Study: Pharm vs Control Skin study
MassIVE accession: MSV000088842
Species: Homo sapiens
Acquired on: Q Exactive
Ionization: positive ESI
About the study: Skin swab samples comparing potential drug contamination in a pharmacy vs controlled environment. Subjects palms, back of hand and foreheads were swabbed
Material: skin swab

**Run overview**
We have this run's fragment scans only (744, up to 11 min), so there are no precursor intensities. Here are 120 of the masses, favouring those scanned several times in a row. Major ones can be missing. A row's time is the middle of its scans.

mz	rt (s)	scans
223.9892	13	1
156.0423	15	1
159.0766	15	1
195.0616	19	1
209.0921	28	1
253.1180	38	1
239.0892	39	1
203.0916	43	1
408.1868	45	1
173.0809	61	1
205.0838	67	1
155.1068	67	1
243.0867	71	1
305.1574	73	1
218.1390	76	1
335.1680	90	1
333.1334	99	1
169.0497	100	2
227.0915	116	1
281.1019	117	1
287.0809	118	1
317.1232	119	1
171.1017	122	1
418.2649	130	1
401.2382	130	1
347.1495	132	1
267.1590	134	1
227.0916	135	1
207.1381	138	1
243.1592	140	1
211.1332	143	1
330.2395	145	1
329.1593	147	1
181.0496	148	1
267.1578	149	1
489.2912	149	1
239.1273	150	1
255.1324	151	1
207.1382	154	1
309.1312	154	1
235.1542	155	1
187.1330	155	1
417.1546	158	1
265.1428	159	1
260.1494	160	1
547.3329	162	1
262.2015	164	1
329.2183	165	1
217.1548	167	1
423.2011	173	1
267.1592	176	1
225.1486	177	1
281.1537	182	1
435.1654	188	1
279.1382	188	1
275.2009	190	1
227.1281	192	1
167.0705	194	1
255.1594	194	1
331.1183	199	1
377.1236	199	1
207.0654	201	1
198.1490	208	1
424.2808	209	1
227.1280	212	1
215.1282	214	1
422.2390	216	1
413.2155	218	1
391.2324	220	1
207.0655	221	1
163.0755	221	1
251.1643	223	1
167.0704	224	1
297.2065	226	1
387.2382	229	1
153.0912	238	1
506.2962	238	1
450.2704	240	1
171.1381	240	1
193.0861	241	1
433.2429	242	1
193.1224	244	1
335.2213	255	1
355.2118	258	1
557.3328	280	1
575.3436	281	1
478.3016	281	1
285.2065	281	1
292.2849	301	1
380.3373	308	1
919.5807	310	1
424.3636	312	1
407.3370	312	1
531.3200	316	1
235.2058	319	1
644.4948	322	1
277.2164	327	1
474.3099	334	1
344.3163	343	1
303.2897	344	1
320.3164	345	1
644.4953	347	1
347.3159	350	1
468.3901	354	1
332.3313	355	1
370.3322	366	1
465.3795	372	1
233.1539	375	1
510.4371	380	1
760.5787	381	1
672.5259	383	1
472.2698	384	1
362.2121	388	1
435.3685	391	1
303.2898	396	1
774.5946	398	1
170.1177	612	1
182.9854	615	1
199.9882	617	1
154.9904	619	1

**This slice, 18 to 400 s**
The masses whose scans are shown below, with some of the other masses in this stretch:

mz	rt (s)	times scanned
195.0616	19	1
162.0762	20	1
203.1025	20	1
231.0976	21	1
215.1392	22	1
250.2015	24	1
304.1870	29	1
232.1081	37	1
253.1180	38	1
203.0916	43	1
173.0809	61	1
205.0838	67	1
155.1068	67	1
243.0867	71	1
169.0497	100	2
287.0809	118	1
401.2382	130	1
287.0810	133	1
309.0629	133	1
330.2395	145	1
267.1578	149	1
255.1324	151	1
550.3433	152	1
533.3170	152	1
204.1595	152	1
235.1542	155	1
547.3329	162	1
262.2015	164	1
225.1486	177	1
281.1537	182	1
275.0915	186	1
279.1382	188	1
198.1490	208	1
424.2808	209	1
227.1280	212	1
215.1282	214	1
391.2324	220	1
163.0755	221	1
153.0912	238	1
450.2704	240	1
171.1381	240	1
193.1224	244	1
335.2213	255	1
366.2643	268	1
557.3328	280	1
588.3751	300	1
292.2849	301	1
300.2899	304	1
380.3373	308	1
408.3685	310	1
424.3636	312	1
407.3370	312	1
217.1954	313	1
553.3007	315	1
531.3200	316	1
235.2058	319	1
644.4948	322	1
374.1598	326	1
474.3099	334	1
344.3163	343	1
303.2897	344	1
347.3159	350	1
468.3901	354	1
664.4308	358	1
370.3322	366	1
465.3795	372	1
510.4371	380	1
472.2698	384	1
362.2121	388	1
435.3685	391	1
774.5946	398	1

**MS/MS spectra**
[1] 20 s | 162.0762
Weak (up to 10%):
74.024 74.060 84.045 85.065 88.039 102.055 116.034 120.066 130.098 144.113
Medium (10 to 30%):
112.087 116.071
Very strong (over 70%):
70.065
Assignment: Ion C6H12NO4+, likely [M+H]+ of C6H11NO4; structure open. Class: Carboxylic acids and derivatives.
Annotated peaks: 70.065: C4H8N+ loss of C2H4O4; 74.024: C2H4NO2+ loss of C4H8O2; 74.060: C3H8NO+ loss of C3H4O3; 84.045: C4H6NO+ loss of C2H6O3; 85.065: C5H9O+ loss of CH3NO3; 88.039: C3H6NO2+ loss of C3H6O2; 116.071: C5H10NO2+ loss of CH2O2; 120.066: C4H10NO3+ loss of C2H2O

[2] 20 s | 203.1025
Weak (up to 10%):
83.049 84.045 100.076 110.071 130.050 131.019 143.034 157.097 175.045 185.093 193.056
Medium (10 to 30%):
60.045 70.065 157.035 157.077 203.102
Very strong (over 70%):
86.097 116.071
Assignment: Ion C8H15N2O4+, likely [M+H]+ of C8H14N2O4; structure open. Class: Carboxylic acids and derivatives.
Annotated peaks: 60.045: C2H6NO+; 70.065: C4H8N+; 83.049: C5H7O+; 84.045: C4H6NO+; 86.097: C5H12N+; 100.076: C5H10NO+; 116.071: C5H10NO2+ loss of C3H5NO2; 130.050: C5H8NO3+ loss of C3H7NO; 143.034: C6H7O4+ loss of C2H8N2; 157.097: C7H13N2O2+ loss of CH2O2; 185.093: C8H13N2O3+ loss of H2O; 203.102: precursor
Chance of each structure for C8H14N2O4 [M+H]+: Ser-Pro, NC(CO)C(=O)N1CCCC1C(=O)O 48%; NC(CC(=O)O)C(=O)N1CCCC1O 3%; not listed 49%

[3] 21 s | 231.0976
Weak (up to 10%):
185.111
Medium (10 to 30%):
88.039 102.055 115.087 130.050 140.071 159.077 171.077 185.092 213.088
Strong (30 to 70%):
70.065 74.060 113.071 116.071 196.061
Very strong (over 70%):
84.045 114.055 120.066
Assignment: Composition C9H15N2O5+; not identified further. Class: Carboxylic acids and derivatives.
Annotated peaks: 70.065: C4H8N+; 74.060: C3H8NO+; 84.045: C4H6NO+; 88.039: C3H6NO2+; 102.055: C4H8NO2+; 113.071: C5H9N2O+; 114.055: C5H8NO2+; 115.087: C5H11N2O+; 116.071: C5H10NO2+; 120.066: C4H10NO3+; 130.050: C5H8NO3+; 140.071: C7H10NO2+ loss of C2H5NO3; 159.077: C6H11N2O3+ loss of C3H4O2; 171.077: C7H11N2O3+ loss of C2H4O2; 185.092: C8H13N2O3+ loss of CH2O2; 196.061: C9H10NO4+ loss of H2O + NH3; 213.088: C9H13N2O4+ loss of H2O

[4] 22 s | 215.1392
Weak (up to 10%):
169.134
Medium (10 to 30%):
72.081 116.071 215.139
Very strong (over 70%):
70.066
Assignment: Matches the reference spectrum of H-Pro-Val-OH. Formula C10H18N2O3, ion [M+H]+, structure C(=O)(O)C(NC(=O)C1CCCN1)C(C)C. (Organic acids and derivatives > Carboxylic acids and derivatives).
Annotated peaks: 70.066: C4H8N+ pyrrolinium (proline/pyrrolidine immonium); 72.081: C4H10N+ valine immonium; 116.071: C5H10NO2+ (piece *NC(C(=O)O)C(C)C); 169.134: C9H17N2O+ loss of CH2O2; 215.139: precursor

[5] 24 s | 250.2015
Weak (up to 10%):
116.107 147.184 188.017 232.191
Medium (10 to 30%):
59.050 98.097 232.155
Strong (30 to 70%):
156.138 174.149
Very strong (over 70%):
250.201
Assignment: Ion C12H28NO4+, likely [M+H]+ of C12H27NO4; structure open.
Annotated peaks: 59.050: C3H7O+; 98.097: C6H12N+; 116.107: C6H14NO+; 156.138: C9H18NO+; 174.149: C9H20NO2+ loss of C3H8O2; 232.191: C12H26NO3+ loss of H2O; 250.201: precursor

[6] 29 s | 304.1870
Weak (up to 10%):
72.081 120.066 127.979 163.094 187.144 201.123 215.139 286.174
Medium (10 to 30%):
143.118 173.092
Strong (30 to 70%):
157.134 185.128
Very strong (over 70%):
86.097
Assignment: Ion C13H26N3O5+, likely [M+H]+ of C13H25N3O5; structure open. Class: Polypeptides.
Annotated peaks: 72.081: C4H10N+; 86.097: C5H12N+; 120.066: C4H10NO3+; 143.118: C7H15N2O+; 157.134: C8H17N2O+; 173.092: C7H13N2O3+; 185.128: C9H17N2O2+; 187.144: C9H19N2O2+; 201.123: C9H17N2O3+; 215.139: C10H19N2O3+ loss of C3H7NO2

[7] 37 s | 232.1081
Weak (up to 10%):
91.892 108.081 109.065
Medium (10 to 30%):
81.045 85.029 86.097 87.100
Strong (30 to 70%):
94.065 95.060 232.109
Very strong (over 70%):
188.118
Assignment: Ion formula probably C12H14N3O2+. The call may need more than this one scan.
Annotated peaks: 81.045: C4H5N2+; 85.029: C4H5O2+; 94.065: C6H8N+; 95.060: C5H7N2+; 108.081: C7H10N+; 109.065: C7H9O+; 188.118: C11H14N3+ loss of CO2; 232.109: precursor

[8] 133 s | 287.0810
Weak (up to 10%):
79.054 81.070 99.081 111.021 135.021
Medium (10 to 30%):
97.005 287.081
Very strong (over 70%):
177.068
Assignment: [M+H]+ of C9H20O6P2, probably CCC1(COP(C)(=O)OC)COP(C)(=O)OC1. Class: Organooxygen compounds.
Annotated peaks: 81.070: C6H9+; 97.005: CH6O3P+; 99.081: C6H11O+; 111.021: C2H8O3P+; 135.021: C4H8O3P+; 177.068: C7H14O3P+ (piece *CC1(CC)COP(C)(=O)OC1); 287.081: precursor
Chance of each structure for C9H20O6P2 [M+H]+: CCC1(COP(C)(=O)OC)COP(C)(=O)OC1 78%; not listed 22%

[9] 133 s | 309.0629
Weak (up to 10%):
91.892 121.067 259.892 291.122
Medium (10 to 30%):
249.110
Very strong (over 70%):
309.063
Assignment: Elutes with scan 8, and together they fit one molecule, C9H20O6P2, as [M+H]+ there and [M+Na]+ here. The ion is then C9H20NaO6P2+.

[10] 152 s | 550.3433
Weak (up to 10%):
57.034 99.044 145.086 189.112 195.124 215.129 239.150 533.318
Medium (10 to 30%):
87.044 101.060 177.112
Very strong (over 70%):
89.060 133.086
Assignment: Tentatively OCCOCCOCCOCC(COCCOCCO)(COCCOCCO)COCCOCCO or a related isomer (C23H48O13, [M+NH4]+).
Annotated peaks: 57.034: C3H5O+; 87.044: C4H7O2+; 89.060: C4H9O2+; 101.060: C5H9O2+; 133.086: C6H13O3+; 145.086: C7H13O3+; 177.112: C8H17O4+

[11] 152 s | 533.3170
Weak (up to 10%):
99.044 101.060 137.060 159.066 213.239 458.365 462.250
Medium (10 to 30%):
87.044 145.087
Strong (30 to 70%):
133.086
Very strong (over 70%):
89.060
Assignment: Comes out with scan 10, and the two masses fit one molecule, C23H48O13, as [M+NH4]+ there and [M+H]+ here. The ion is then C23H49O13+.
Annotated peaks: 87.044: C4H7O2+; 89.060: C4H9O2+; 99.044: C5H7O2+; 101.060: C5H9O2+; 133.086: C6H13O3+; 137.060: C8H9O2+; 145.087: C7H13O3+; 159.066: C7H11O4+

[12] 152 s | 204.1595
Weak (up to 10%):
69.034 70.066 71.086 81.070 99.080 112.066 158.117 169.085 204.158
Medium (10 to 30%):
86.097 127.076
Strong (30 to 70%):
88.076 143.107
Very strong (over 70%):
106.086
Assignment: Composition C10H22NO3+; not identified further. Class: Fatty Acyls.
Annotated peaks: 70.066: C4H8N+; 71.086: C5H11+; 81.070: C6H9+; 86.097: C5H12N+; 88.076: C4H10NO+; 99.080: C6H11O+; 106.086: C4H12NO2+ loss of C6H10O; 127.076: C7H11O2+; 143.107: C8H15O2+ loss of C2H7NO; 158.117: C8H16NO2+ loss of C2H6O; 204.158: precursor

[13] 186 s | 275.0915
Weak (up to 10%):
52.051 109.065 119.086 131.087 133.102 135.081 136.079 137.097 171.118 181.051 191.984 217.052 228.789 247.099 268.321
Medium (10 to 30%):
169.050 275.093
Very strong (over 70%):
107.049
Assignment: Ion formula probably C15H15O5+. The call may need more than this one scan.
Annotated peaks: 107.049: C7H7O+; 131.087: C10H11+; 169.050: C8H9O4+; 275.093: precursor
Chance of each structure for C15H14O5 [M+H]+: phloretin, O=C(CCc1ccc(O)cc1)c1c(O)cc(O)cc1O 40%; not listed 60%

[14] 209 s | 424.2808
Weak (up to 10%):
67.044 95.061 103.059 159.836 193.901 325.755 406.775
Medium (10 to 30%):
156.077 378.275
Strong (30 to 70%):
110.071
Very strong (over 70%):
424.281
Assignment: Ion C22H38N3O5+, likely [M+H]+ of C22H37N3O5; structure open. Class: Carboxylic acids and derivatives.
Annotated peaks: 95.061: C5H7N2+; 110.071: C5H8N3+; 156.077: C6H10N3O2+; 378.275: C21H36N3O3+ loss of CH2O2; 424.281: precursor
Chance of each structure for C22H37N3O5 [M+H]+: O=C(O)CCCCCCCCCCCCCCC(=O)NC(Cc1cnc[nH]1)C(=O)O (in silico) 8%; CCCCCCC(=O)OCCCCCCCCC(=O)NC(Cc1cnc[nH]1)C(=O)O (in silico) 6%; not listed 86%

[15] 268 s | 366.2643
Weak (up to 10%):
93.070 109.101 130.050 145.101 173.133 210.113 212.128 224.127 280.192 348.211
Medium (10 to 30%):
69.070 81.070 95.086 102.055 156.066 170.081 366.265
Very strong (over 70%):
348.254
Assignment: Ion C21H36NO4+, likely [M+H]+ of C21H35NO4; structure open.
Annotated peaks: 69.070: C5H9+; 81.070: C6H9+; 93.070: C7H9+; 95.086: C7H11+; 102.055: C4H8NO2+; 109.101: C8H13+; 130.050: C5H8NO3+; 145.101: C11H13+; 156.066: C7H10NO3+; 170.081: C8H12NO3+; 210.113: C11H16NO3+; 212.128: C11H18NO3+; 348.254: C21H34NO3+ loss of H2O; 366.265: precursor

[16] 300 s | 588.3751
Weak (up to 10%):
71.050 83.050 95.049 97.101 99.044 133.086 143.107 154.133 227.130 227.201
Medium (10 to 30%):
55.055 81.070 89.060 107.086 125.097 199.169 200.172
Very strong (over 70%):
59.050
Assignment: Ion formula probably C30H54NO10+.
Annotated peaks: 55.055: C4H7+; 59.050: C3H7O+; 71.050: C4H7O+; 81.070: C6H9+; 83.050: C5H7O+; 89.060: C4H9O2+; 95.049: C6H7O+; 97.101: C7H13+; 99.044: C5H7O2+; 107.086: C8H11+; 125.097: C8H13O+; 133.086: C6H13O3+; 143.107: C8H15O2+; 199.169: C12H23O2+; 227.201: C14H27O2+

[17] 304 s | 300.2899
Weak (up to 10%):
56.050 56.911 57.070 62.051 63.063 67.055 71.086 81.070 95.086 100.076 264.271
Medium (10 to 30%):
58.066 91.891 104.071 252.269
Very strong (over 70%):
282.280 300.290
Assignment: Tentative: SPB 18:1;O2 (C18H37NO2, [M+H]+). (sphingoid base).
Annotated peaks: 56.050: C3H6N+; 57.070: C4H9+; 67.055: C5H7+; 71.086: C5H11+; 81.070: C6H9+; 95.086: C7H11+; 252.269: C17H34N+ loss of CH4O2; 282.280: C18H36NO+ loss of H2O; 300.290: precursor

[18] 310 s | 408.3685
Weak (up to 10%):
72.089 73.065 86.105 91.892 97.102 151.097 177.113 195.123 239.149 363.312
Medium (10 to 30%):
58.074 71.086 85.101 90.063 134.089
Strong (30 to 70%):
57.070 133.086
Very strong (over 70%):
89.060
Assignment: Ion C22H50NO5+, likely [M+NH4]+ of C22H46O5; structure open. Class: Organooxygen compounds.
Annotated peaks: 57.070: C4H9+; 71.086: C5H11+; 85.101: C6H13+
Chance of each structure for C22H46O5 [M+NH4]+: 2-[2-[2-(2-tetradecoxyethoxy)ethoxy]ethoxy]ethanol, CCCCCCCCCCCCCCOCCOCCOCCOCCO 56%; not listed 44%

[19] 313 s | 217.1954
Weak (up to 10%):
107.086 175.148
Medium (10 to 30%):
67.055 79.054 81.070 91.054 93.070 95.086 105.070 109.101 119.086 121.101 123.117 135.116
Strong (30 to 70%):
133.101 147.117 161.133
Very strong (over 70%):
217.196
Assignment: Composition C16H25+; not identified further.
Annotated peaks: 67.055: C5H7+; 79.054: C6H7+; 81.070: C6H9+; 91.054: C7H7+; 93.070: C7H9+; 95.086: C7H11+; 105.070: C8H9+; 107.086: C8H11+; 109.101: C8H13+; 119.086: C9H11+ loss of C7H14; 121.101: C9H13+ loss of C7H12; 123.117: C9H15+ loss of C7H10; 133.101: C10H13+ loss of C6H12; 135.116: C10H15+ loss of C6H10; 147.117: C11H15+ loss of C5H10; 161.133: C12H17+ loss of C4H8; 175.148: C13H19+ loss of C3H6; 217.196: precursor

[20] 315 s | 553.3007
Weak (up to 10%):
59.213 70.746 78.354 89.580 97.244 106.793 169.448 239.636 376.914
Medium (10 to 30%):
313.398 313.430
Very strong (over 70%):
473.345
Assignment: Ion C24H50NaO10S+, likely [M+Na]+ of C24H50O10S; structure open. Class: Organic sulfuric acids and derivatives. This ion alone may not settle the call.
Annotated peaks: 473.345: C24H50NaO7+ loss of SO3

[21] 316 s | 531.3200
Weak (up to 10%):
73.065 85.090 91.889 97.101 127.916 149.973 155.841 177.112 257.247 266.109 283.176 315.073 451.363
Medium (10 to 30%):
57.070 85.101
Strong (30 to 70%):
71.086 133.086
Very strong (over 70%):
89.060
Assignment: Elutes with scan 20, and together they fit one molecule, C24H50O10S, as [M+Na]+ there and [M+H]+ here. [M+H]+ of C24H50O10S; probably CCCCCCCCCCCCOCCOCCOCCOCCOCCOCCOS(=O)(=O)O or a near isomer. Class: Organic sulfuric acids and derivatives.
Annotated peaks: 57.070: C4H9+; 71.086: C5H11+; 73.065: C4H9O+; 85.101: C6H13+; 89.060: C4H9O2+; 97.101: C7H13+; 133.086: C6H13O3+; 177.112: C8H17O4+; 283.176: C12H27O7+; 451.363: C24H51O7+ loss of SO3

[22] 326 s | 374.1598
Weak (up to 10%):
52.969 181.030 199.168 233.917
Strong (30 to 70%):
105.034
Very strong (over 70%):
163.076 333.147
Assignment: Composition C20H24NO6+; not identified further. A better scan would help confirm this.
Annotated peaks: 105.034: C7H5O+; 163.076: C10H11O2+

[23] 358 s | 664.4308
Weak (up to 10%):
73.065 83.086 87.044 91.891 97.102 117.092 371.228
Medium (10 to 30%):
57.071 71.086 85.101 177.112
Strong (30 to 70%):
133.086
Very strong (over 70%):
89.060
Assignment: Ion formula probably C30H66NO12S+.
Annotated peaks: 57.071: C4H9+; 71.086: C5H11+; 73.065: C4H9O+; 83.086: C6H11+; 85.101: C6H13+; 87.044: C4H7O2+; 89.060: C4H9O2+; 97.102: C7H13+; 133.086: C6H13O3+; 177.112: C8H17O4+; 371.228: C16H35O9+
Chance of each structure for C30H62O12S [M+NH4]+: CCCCCCCCCCCCCCOCCOCCOCCOCCOCCOCCOCCOCCOS(=O)(=O)O 45%; not listed 55%

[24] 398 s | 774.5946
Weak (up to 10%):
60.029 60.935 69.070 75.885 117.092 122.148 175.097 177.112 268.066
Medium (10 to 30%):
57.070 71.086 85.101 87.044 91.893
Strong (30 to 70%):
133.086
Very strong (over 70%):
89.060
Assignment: Ion C39H84NO13+, likely [M+NH4]+ of C39H80O13; structure open. Class: Organooxygen compounds.
Annotated peaks: 57.070: C4H9+; 69.070: C5H9+; 71.086: C5H11+; 85.101: C6H13+; 87.044: C4H7O2+; 89.060: C4H9O2+; 117.092: C6H13O2+; 133.086: C6H13O3+; 175.097: C8H15O4+; 177.112: C8H17O4+; 268.066: C8H14NO9+
Chance of each structure for C39H80O13 [M+NH4]+: CCCCCCCCCCCCCCCOCCOCCOCCOCCOCCOCCOCCOCCOCCOCCOCCOCCO 49%; not listed 51%

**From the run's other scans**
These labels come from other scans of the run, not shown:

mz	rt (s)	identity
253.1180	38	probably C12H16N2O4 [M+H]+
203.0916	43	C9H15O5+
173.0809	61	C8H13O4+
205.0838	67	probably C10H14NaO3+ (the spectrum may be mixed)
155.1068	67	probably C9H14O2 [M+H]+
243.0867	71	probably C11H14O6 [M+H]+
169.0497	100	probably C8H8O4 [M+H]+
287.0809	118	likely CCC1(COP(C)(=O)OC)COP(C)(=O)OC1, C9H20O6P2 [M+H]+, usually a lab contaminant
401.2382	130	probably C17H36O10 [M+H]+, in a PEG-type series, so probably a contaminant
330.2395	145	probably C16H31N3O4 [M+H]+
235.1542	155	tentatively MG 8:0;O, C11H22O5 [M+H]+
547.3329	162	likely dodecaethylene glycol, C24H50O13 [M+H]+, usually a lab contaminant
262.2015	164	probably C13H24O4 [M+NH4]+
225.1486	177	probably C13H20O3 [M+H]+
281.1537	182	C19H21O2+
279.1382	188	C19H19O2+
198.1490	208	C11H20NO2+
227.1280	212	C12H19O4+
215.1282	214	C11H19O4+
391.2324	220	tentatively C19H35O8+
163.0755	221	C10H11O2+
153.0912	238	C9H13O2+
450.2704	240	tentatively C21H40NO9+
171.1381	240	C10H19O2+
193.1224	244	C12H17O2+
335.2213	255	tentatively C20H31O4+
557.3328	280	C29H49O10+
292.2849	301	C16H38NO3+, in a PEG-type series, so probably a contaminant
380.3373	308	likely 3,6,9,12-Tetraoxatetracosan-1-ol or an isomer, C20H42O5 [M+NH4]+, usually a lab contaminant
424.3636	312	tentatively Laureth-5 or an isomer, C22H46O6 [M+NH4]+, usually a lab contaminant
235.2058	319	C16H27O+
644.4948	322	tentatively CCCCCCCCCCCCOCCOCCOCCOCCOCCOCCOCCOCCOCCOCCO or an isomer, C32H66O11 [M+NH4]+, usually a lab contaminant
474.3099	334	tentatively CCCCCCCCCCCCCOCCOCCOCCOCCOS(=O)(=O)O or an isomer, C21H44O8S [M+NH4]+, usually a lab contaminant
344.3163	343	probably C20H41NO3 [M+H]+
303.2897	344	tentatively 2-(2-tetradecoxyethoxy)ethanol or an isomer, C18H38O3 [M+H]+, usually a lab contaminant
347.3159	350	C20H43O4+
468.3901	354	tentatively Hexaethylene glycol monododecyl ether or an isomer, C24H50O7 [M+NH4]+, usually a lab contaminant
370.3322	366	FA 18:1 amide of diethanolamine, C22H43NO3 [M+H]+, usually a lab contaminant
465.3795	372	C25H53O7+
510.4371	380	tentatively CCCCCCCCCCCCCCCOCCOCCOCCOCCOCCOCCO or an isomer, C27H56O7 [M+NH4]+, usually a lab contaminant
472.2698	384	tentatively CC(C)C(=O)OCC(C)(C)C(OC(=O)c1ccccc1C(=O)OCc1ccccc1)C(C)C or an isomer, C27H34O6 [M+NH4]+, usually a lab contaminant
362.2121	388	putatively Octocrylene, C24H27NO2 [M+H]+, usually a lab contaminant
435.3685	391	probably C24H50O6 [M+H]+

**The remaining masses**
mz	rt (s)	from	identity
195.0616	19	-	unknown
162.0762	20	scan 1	probably C6H11NO4 [M+H]+
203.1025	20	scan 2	probably C8H14N2O4 [M+H]+
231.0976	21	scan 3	C9H15N2O5+
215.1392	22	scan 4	putatively H-Pro-Val-OH, C10H18N2O3 [M+H]+
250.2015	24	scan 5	probably C12H27NO4 [M+H]+
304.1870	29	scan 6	probably C13H25N3O5 [M+H]+
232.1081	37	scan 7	tentatively C12H14N3O2+
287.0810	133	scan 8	likely CCC1(COP(C)(=O)OC)COP(C)(=O)OC1, C9H20O6P2 [M+H]+, usually a lab contaminant
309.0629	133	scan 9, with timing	probably [M+Na]+ of the molecule that gives 287.0810 (likely CCC1(COP(C)(=O)OC)COP(C)(=O)OC1), usually a lab contaminant
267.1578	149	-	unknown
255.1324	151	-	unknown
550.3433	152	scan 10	tentatively OCCOCCOCCOCC(COCCOCCO)(COCCOCCO)COCCOCCO or an isomer, C23H48O13 [M+NH4]+, usually a lab contaminant
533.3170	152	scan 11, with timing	probably [M+H]+ of the molecule that gives 550.3433 (tentatively OCCOCCOCCOCC(COCCOCCO)(COCCOCCO)COCCOCCO or an isomer), usually a lab contaminant
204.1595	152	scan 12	C10H22NO3+
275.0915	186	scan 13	tentatively C15H15O5+
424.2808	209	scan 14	probably C22H37N3O5 [M+H]+
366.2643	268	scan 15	probably C21H35NO4 [M+H]+
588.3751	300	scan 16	tentatively C30H54NO10+
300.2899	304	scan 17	tentatively SPB 18:1;O2 or an isomer, C18H37NO2 [M+H]+
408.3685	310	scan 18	probably C22H46O5 [M+NH4]+
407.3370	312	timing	probably [M+H]+ of the molecule that gives 424.3636 (tentatively Laureth-5 or an isomer), usually a lab contaminant
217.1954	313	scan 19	C16H25+
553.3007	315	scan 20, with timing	probably [M+Na]+ of the molecule that gives 531.3200 (likely CCCCCCCCCCCCOCCOCCOCCOCCOCCOCCOS(=O)(=O)O or an isomer), usually a lab contaminant
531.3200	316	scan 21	likely CCCCCCCCCCCCOCCOCCOCCOCCOCCOCCOS(=O)(=O)O or an isomer, C24H50O10S [M+H]+, usually a lab contaminant
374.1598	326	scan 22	probably C20H24NO6+
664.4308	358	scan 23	tentatively C30H66NO12S+
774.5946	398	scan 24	probably C39H80O13 [M+NH4]+, in a PEG-type series, so probably a contaminant

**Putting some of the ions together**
- At 133 s, 2 masses probably come from one molecule, likely CCC1(COP(C)(=O)OC)COP(C)(=O)OC1 (C9H20O6P2), usually a lab contaminant: 287.0810 [M+H]+ and 309.0629 [M+Na]+.
- At 152 s, 2 masses probably come from one molecule, tentatively OCCOCCOCCOCC(COCCOCCO)(COCCOCCO)COCCOCCO or an isomer (C23H48O13), usually a lab contaminant: 550.3433 [M+NH4]+ and 533.3170 [M+H]+.
- At 312 s, 2 masses probably come from one molecule, tentatively Laureth-5 or an isomer (C22H46O6), usually a lab contaminant: 424.3636 [M+NH4]+ and 407.3370 [M+H]+.
- At 316 s, 2 masses probably come from one molecule, likely CCCCCCCCCCCCOCCOCCOCCOCCOCCOCCOS(=O)(=O)O or an isomer (C24H50O10S), usually a lab contaminant: 531.3200 [M+H]+ and 553.3007 [M+Na]+.